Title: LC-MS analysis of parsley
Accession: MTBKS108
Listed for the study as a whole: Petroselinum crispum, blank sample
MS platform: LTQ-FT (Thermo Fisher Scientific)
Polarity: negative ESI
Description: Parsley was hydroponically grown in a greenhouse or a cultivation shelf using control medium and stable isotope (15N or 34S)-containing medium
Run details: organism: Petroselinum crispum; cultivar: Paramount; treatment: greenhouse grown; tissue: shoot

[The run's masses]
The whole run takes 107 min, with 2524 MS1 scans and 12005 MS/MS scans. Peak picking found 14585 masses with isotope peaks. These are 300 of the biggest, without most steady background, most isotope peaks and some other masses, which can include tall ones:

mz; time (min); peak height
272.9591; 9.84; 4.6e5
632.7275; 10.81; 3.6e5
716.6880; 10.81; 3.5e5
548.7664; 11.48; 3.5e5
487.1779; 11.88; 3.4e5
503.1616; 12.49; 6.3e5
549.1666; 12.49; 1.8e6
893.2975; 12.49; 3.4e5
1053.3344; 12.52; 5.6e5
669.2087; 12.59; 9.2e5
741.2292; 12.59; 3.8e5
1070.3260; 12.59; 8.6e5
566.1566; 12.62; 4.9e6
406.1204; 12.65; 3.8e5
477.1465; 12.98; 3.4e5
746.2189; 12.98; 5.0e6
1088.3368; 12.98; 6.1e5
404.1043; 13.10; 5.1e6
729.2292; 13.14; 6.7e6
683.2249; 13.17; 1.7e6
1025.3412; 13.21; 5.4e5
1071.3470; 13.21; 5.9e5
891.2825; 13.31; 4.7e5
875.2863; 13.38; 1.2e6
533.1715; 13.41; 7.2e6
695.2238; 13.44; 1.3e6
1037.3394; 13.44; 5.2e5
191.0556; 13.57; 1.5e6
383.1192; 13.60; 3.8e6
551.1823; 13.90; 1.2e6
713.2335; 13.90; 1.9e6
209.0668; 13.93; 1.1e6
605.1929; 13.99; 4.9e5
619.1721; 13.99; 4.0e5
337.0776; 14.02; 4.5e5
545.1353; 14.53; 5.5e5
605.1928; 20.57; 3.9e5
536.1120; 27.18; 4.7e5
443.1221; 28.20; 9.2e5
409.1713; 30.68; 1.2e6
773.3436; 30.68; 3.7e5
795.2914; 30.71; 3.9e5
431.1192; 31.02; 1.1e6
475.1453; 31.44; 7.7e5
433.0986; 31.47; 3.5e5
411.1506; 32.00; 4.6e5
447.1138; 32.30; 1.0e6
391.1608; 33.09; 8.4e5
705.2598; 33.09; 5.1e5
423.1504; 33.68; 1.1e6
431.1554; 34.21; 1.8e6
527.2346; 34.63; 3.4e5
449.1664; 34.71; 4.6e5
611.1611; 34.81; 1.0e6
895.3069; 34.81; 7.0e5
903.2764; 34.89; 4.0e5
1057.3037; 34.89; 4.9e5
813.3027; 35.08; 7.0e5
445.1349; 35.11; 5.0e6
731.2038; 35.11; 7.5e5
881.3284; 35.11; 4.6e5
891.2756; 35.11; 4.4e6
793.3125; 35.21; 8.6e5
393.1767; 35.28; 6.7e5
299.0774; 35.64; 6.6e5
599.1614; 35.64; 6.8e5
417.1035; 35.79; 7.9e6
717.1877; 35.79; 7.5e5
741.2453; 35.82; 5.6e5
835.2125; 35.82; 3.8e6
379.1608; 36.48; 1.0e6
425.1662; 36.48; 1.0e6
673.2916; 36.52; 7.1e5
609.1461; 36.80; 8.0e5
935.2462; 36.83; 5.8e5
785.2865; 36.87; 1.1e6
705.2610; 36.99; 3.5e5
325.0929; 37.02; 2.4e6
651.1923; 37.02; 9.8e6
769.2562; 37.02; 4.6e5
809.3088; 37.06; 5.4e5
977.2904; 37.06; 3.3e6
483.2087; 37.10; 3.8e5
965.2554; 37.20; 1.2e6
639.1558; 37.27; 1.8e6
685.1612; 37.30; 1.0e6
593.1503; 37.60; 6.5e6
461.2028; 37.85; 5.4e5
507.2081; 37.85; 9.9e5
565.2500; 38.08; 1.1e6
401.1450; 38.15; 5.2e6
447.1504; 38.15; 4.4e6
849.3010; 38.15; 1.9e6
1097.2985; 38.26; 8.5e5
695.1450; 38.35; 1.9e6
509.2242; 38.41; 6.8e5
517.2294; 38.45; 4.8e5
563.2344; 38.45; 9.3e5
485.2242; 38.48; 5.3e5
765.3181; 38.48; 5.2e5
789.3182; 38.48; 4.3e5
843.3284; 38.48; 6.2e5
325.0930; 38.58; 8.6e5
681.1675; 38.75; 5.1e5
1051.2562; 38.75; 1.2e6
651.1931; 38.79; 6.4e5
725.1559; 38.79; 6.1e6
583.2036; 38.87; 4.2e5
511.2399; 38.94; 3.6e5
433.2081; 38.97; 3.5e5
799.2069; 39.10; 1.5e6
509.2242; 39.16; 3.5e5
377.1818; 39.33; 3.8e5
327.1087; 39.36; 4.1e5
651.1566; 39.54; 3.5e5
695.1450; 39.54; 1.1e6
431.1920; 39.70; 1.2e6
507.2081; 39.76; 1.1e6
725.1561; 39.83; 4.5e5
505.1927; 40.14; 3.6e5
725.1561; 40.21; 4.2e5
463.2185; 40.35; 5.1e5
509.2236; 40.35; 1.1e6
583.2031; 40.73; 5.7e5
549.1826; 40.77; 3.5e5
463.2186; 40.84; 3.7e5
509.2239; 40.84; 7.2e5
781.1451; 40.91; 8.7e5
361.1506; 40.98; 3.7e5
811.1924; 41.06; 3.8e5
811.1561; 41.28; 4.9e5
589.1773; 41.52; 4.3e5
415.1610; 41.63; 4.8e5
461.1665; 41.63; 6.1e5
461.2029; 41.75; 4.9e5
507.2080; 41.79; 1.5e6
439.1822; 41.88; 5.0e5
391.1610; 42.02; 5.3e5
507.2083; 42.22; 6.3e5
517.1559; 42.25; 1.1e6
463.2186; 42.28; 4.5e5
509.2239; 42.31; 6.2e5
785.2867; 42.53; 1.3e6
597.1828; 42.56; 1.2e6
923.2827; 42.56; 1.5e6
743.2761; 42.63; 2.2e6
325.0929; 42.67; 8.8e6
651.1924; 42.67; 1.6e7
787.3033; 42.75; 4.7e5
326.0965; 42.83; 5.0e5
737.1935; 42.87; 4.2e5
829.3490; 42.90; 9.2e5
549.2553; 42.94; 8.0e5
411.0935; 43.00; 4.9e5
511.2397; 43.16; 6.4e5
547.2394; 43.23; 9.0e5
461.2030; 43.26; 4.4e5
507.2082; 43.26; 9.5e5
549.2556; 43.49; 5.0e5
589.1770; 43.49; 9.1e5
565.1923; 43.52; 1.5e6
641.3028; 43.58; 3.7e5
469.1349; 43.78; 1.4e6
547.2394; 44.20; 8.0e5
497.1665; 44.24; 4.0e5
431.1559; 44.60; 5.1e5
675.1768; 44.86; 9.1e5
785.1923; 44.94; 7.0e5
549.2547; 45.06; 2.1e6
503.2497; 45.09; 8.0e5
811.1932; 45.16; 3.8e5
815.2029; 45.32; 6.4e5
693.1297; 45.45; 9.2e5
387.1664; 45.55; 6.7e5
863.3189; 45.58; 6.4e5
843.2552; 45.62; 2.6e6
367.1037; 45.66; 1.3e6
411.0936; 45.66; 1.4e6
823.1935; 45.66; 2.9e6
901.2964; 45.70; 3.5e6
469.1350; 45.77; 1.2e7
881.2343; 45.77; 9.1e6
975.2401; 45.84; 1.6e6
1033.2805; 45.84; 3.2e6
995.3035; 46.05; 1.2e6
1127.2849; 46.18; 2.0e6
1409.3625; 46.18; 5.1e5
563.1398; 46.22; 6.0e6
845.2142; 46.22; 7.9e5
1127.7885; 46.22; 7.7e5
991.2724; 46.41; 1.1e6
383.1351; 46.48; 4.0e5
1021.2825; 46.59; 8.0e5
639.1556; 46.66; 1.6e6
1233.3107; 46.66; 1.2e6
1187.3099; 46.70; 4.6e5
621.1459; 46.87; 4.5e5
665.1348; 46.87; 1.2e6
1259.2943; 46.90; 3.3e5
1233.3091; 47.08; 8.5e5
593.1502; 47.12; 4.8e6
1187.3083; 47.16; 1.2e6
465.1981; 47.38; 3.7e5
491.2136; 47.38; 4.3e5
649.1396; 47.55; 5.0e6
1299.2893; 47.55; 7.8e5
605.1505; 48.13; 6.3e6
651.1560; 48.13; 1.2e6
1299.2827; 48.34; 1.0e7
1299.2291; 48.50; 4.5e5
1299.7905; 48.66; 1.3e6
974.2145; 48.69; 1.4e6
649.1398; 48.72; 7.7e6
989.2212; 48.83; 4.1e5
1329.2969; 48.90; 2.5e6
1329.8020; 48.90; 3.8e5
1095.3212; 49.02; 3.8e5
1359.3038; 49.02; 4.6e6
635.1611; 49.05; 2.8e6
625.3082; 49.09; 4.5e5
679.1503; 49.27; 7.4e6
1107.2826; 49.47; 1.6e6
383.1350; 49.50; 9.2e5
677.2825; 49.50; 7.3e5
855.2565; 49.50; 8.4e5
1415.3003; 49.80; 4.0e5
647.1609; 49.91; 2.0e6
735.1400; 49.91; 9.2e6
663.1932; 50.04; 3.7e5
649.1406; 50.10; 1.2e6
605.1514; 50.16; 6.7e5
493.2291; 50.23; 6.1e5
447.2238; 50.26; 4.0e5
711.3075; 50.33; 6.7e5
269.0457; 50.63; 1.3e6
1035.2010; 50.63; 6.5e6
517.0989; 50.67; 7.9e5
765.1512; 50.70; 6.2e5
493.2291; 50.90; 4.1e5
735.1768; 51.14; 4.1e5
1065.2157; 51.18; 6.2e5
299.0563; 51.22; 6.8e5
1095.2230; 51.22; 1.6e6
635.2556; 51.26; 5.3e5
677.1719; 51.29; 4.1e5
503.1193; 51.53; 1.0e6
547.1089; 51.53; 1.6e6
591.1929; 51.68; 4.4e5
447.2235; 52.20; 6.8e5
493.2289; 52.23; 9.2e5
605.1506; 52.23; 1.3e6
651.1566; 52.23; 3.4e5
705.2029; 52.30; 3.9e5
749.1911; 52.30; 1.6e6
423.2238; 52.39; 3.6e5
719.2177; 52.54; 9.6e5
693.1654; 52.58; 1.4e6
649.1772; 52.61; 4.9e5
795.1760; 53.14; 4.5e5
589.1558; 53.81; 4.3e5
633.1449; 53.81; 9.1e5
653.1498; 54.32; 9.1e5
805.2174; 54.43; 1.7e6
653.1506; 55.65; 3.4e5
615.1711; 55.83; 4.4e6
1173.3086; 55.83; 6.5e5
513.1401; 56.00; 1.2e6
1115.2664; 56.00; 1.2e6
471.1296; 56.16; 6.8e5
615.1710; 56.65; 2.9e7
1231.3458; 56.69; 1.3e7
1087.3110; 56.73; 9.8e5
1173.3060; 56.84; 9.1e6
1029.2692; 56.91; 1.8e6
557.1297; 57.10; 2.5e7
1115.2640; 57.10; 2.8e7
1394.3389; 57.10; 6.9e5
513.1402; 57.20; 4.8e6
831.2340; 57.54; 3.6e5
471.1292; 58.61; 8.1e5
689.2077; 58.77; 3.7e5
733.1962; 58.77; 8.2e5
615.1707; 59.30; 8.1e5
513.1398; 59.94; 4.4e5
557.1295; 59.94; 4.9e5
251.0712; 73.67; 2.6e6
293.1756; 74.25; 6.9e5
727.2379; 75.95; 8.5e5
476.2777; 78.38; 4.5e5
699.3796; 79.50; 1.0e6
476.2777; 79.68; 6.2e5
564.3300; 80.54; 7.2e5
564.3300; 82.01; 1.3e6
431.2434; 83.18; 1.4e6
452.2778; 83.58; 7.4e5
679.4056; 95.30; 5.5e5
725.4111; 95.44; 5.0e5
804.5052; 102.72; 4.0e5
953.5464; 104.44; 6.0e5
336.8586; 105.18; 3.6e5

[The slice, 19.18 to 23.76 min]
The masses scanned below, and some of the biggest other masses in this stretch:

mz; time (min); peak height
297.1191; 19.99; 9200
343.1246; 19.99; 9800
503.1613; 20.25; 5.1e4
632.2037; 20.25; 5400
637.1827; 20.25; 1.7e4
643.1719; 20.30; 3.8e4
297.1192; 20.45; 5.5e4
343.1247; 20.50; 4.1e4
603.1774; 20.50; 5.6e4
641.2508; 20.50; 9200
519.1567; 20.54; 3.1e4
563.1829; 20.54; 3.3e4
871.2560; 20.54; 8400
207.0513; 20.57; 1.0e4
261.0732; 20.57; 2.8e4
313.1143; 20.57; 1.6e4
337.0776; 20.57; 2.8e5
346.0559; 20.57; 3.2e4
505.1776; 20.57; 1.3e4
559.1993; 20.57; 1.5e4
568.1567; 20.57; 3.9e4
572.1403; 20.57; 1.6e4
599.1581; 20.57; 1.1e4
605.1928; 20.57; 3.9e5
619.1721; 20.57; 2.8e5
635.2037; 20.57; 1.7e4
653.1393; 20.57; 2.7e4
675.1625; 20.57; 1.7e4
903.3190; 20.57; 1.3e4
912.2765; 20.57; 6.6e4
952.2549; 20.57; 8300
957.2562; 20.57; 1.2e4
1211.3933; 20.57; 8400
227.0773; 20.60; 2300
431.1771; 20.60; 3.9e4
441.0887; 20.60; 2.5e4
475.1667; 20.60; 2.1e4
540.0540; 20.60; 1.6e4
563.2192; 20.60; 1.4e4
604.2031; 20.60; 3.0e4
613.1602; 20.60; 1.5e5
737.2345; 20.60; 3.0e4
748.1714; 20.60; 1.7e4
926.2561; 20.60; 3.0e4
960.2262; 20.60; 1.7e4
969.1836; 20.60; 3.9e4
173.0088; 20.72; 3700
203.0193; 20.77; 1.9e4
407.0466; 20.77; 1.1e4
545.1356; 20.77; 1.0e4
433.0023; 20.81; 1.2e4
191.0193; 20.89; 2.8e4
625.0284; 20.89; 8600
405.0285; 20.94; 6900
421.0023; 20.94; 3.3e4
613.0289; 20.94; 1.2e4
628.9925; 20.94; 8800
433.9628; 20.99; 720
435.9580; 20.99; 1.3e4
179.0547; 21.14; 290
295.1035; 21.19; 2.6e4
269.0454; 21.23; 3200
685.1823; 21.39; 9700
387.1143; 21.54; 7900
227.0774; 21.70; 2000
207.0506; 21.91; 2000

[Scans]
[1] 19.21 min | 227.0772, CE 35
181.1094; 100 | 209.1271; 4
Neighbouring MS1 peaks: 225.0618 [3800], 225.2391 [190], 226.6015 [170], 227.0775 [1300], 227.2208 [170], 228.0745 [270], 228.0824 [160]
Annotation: Tentative composition C7H15O8-. Another ion of the same compound would help confirm this. Much of the strong signal is not assigned to this ion.

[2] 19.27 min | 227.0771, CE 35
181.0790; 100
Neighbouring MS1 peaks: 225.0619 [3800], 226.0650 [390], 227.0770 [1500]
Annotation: Tentative composition C7H15O8-. Another ion of the same compound would help confirm this. Much of the strong signal is not assigned to this ion.

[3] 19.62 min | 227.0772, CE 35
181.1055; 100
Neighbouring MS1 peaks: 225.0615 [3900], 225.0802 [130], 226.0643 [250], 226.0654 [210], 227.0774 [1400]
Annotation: Tentative composition C7H15O8-. Another ion of the same compound would help confirm this. Much of the strong signal is not assigned to this ion.

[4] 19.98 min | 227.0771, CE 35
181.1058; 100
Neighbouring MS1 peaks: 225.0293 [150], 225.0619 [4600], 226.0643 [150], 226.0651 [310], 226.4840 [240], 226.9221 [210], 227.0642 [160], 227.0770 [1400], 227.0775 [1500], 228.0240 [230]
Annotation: Tentative composition C7H15O8-. Another ion of the same compound would help confirm this. Much of the strong signal is not assigned to this ion. The spectrum may be mixed.

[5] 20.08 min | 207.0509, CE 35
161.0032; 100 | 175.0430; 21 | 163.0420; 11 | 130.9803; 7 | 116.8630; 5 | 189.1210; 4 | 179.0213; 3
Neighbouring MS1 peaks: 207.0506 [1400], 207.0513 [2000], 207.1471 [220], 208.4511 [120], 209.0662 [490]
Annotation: Tentative composition C7H11O7-. Another ion of the same compound would help confirm this. Much of the strong signal is not assigned to this ion.

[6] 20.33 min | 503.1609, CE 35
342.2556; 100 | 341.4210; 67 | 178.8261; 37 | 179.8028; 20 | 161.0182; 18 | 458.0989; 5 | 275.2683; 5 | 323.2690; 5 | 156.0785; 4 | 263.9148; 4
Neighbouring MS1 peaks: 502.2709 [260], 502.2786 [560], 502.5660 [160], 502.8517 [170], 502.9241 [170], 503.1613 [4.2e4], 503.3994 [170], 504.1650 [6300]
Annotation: Tentative composition C18H31O16-. Another ion of the same compound would help confirm this. Much of the strong signal is not assigned to this ion.

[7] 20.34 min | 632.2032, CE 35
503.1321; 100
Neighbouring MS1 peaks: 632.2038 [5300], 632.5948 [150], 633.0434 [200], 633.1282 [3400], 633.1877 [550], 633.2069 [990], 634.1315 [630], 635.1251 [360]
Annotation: Tentatively Glycan 3'-Sialyllactose, CC(=O)NC1C(O)CC(OC2C(O)C(CO)OC(OC3C(CO)OC(O)C(O)C3O)C2O)(C(=O)O)OC1C(O)C(O)CO or a related isomer (C23H39NO19, [M-H]-). Estimated probability 0.64.
Ranked candidates for C23H39NO19 [M-H]-: Glycan 3'-Sialyllactose, CC(=O)NC1C(O)CC(OC2C(O)C(CO)OC(OC3C(CO)OC(O)C(O)C3O)C2O)(C(=O)O)OC1C(O)C(O)CO (32%); not listed (68%)

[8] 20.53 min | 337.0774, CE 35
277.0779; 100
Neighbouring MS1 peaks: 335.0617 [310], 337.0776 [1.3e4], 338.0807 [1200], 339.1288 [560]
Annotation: Tentative composition C12H17O11-. A better scan would help confirm this.

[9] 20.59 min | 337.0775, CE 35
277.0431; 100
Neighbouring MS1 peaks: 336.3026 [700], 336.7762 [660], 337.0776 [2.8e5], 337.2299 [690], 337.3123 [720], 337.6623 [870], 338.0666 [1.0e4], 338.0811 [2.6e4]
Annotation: Tentative composition C12H17O11-. A better scan would help confirm this. Much of the strong signal is not assigned to this ion.

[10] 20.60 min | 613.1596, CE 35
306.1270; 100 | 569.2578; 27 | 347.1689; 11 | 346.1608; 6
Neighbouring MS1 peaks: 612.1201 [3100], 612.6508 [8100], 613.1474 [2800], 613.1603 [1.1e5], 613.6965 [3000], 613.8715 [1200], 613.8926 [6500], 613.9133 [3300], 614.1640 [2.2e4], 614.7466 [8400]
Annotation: No confident match or formula.

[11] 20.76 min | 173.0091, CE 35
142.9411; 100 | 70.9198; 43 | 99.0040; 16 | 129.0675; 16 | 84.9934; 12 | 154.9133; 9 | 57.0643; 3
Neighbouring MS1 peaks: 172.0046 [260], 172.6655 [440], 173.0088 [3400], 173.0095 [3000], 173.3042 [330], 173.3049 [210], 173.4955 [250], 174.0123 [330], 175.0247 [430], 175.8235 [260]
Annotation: Tentative composition C6H5O6-. Much of the strong signal is not assigned to this ion. The spectrum may be mixed.

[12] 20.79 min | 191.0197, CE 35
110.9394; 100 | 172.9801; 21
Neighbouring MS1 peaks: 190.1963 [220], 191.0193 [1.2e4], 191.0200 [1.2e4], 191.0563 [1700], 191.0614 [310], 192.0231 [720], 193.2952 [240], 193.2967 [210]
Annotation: Tentative composition C6H7O7-. Much of the strong signal is not assigned to this ion. The spectrum may be mixed.

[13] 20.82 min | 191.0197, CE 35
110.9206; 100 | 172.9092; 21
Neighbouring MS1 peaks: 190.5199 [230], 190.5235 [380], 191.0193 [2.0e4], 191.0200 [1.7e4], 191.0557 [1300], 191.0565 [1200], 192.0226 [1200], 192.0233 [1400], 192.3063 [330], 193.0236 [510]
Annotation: Tentative composition C6H7O7-. A better scan would help confirm this. Much of the strong signal is not assigned to this ion. The spectrum may be mixed.

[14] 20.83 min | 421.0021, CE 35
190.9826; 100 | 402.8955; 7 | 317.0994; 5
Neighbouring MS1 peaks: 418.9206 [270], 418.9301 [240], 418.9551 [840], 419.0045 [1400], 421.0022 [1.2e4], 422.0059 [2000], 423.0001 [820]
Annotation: Candidate ion formulas, none certain: C13H13N2O10S2- 0.08.

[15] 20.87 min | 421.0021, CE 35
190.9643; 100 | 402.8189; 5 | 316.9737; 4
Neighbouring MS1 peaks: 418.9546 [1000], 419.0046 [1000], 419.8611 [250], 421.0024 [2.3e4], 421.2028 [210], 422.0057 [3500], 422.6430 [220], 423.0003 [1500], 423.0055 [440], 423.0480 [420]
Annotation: Likely inorganic or metal-containing ion. Estimated probability 0.65.

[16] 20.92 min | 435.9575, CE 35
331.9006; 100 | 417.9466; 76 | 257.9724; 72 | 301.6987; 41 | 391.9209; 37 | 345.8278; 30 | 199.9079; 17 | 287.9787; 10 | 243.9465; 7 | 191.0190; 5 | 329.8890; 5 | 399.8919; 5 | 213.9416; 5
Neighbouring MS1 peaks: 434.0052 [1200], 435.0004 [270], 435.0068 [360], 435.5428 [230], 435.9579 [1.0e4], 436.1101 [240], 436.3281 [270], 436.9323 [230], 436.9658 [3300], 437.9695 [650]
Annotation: Likely inorganic or metal-containing ion. Estimated probability 0.65.

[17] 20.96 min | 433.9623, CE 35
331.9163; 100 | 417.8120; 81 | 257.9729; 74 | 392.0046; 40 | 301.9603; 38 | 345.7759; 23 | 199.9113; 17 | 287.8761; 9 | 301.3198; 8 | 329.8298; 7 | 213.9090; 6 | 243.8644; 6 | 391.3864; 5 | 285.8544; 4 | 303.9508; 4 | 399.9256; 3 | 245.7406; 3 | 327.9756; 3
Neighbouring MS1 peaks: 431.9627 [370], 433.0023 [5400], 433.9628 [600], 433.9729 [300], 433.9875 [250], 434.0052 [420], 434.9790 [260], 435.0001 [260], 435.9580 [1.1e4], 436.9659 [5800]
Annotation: Likely inorganic or metal-containing ion. Estimated probability 0.65. The spectrum may be mixed.

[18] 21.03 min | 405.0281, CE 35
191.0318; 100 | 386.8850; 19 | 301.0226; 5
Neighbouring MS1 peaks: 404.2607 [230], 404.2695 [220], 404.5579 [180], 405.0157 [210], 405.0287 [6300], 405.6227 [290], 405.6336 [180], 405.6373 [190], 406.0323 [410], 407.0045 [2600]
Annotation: Candidate ion formulas, none certain: C10H17N2O11S2- 0.60. The first would be C10H18N2O11S2 as [M-H]-.

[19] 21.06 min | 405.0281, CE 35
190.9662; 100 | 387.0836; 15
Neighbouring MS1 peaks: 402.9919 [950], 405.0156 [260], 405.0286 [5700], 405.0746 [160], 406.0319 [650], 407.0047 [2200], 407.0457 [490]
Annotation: Candidate ion formulas, none certain: C18H13O9S- 0.63. The first would be C18H14O9S as [M-H]-.

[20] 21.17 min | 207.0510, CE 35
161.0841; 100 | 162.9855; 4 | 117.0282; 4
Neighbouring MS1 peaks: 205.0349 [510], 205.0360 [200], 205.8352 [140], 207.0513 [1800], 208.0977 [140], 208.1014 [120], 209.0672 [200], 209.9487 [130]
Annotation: The ion is C7H11O7-. A better scan would help confirm this. Much of the strong signal is not assigned to this ion.

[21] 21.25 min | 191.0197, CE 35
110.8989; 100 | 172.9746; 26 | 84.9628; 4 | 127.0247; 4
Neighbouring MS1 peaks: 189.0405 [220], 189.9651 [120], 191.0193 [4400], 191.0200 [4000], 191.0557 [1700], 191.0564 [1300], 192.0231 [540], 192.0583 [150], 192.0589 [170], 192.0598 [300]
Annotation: Tentative composition C6H7O7-. Much of the strong signal is not assigned to this ion. The spectrum may be mixed.

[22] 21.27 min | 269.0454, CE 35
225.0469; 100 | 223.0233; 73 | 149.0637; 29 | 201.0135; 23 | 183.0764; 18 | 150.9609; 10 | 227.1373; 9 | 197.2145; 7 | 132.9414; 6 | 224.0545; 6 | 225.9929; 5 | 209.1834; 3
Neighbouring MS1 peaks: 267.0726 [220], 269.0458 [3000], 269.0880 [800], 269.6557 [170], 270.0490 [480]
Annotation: Tentative composition C15H9O5-. Much of the strong signal is not assigned to this ion.

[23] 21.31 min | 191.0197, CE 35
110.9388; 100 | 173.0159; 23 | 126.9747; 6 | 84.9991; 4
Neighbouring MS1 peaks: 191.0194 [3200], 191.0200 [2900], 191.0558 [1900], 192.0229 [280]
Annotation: Tentative composition C6H7O7-. A better scan would help confirm this. Much of the strong signal is not assigned to this ion. The spectrum may be mixed.

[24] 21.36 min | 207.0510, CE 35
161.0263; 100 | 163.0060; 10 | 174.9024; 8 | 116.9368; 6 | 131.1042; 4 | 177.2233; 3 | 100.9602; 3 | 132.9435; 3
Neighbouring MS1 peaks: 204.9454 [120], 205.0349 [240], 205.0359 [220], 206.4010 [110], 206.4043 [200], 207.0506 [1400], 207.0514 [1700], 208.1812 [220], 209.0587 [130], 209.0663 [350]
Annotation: The ion is C7H11O7-. A better scan would help confirm this. Much of the strong signal is not assigned to this ion.

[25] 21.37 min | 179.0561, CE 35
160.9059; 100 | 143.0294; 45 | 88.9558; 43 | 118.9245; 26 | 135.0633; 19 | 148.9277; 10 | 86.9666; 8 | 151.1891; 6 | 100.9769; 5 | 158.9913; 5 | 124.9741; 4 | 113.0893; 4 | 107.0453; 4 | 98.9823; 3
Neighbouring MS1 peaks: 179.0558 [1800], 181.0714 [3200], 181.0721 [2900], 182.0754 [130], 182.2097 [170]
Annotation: Tentative composition C6H11O6-. Much of the strong signal is not assigned to this ion.

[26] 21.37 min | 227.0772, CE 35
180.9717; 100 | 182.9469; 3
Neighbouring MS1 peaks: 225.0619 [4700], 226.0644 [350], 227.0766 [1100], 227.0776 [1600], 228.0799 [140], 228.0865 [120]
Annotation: Tentative composition C7H15O8-. Another ion of the same compound would help confirm this. Much of the strong signal is not assigned to this ion.

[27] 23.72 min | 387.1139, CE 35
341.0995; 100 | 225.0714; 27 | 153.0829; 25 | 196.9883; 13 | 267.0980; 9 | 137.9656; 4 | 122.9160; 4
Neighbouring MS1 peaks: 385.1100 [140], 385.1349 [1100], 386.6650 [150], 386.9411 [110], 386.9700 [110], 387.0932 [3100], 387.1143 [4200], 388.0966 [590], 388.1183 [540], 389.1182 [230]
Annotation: Candidate ion formulas, none certain: C16H24N2O5PS- 0.09.

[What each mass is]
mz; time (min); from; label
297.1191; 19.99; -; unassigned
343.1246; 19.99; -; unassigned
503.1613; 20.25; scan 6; tentatively C18H31O16- (the spectrum may be mixed)
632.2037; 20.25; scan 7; tentatively Glycan 3'-Sialyllactose or an isomer, C23H39NO19 [M-H]-
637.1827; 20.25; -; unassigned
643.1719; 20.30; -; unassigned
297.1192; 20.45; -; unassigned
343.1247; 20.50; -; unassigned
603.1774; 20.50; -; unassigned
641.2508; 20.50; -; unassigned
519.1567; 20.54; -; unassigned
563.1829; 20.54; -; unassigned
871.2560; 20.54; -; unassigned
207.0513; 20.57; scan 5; tentatively C7H11O7- (the spectrum may be mixed)
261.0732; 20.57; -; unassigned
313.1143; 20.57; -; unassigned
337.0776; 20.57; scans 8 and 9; tentatively C12H17O11-
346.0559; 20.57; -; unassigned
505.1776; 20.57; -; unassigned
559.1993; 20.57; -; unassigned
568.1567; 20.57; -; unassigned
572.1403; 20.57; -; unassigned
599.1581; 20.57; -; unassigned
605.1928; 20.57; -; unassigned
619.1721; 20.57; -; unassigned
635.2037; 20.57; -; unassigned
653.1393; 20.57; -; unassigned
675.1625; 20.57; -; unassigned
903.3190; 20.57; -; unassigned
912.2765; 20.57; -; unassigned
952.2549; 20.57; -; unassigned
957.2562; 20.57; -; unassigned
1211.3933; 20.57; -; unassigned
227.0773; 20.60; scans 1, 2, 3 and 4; tentatively C7H15O8- (the spectrum may be mixed)
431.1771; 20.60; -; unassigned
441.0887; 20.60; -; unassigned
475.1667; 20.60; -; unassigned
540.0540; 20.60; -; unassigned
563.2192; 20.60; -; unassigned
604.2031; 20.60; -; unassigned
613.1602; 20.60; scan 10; unassigned
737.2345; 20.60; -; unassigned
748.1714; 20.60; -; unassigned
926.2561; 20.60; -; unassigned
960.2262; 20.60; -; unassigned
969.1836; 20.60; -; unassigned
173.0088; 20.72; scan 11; tentatively C6H5O6- (the spectrum may be mixed)
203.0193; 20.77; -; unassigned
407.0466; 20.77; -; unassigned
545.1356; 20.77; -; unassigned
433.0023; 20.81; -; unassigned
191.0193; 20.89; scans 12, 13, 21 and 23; tentatively C6H7O7- (the spectrum may be mixed)
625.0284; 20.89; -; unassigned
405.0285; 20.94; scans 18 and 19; unassigned
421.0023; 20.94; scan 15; probably an inorganic or metal-containing ion
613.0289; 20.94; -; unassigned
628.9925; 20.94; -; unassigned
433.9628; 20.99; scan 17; probably an inorganic or metal-containing ion
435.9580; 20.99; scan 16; probably an inorganic or metal-containing ion
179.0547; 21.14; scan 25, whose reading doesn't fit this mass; unassigned
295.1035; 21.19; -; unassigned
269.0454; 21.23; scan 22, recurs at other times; tentatively C15H9O5- (the spectrum may be mixed) (perhaps background, or a peak's tail)
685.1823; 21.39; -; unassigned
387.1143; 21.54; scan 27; unassigned
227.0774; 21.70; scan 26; tentatively C7H15O8- (the spectrum may be mixed)
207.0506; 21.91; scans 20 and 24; probably C7H11O7- (the spectrum may be mixed)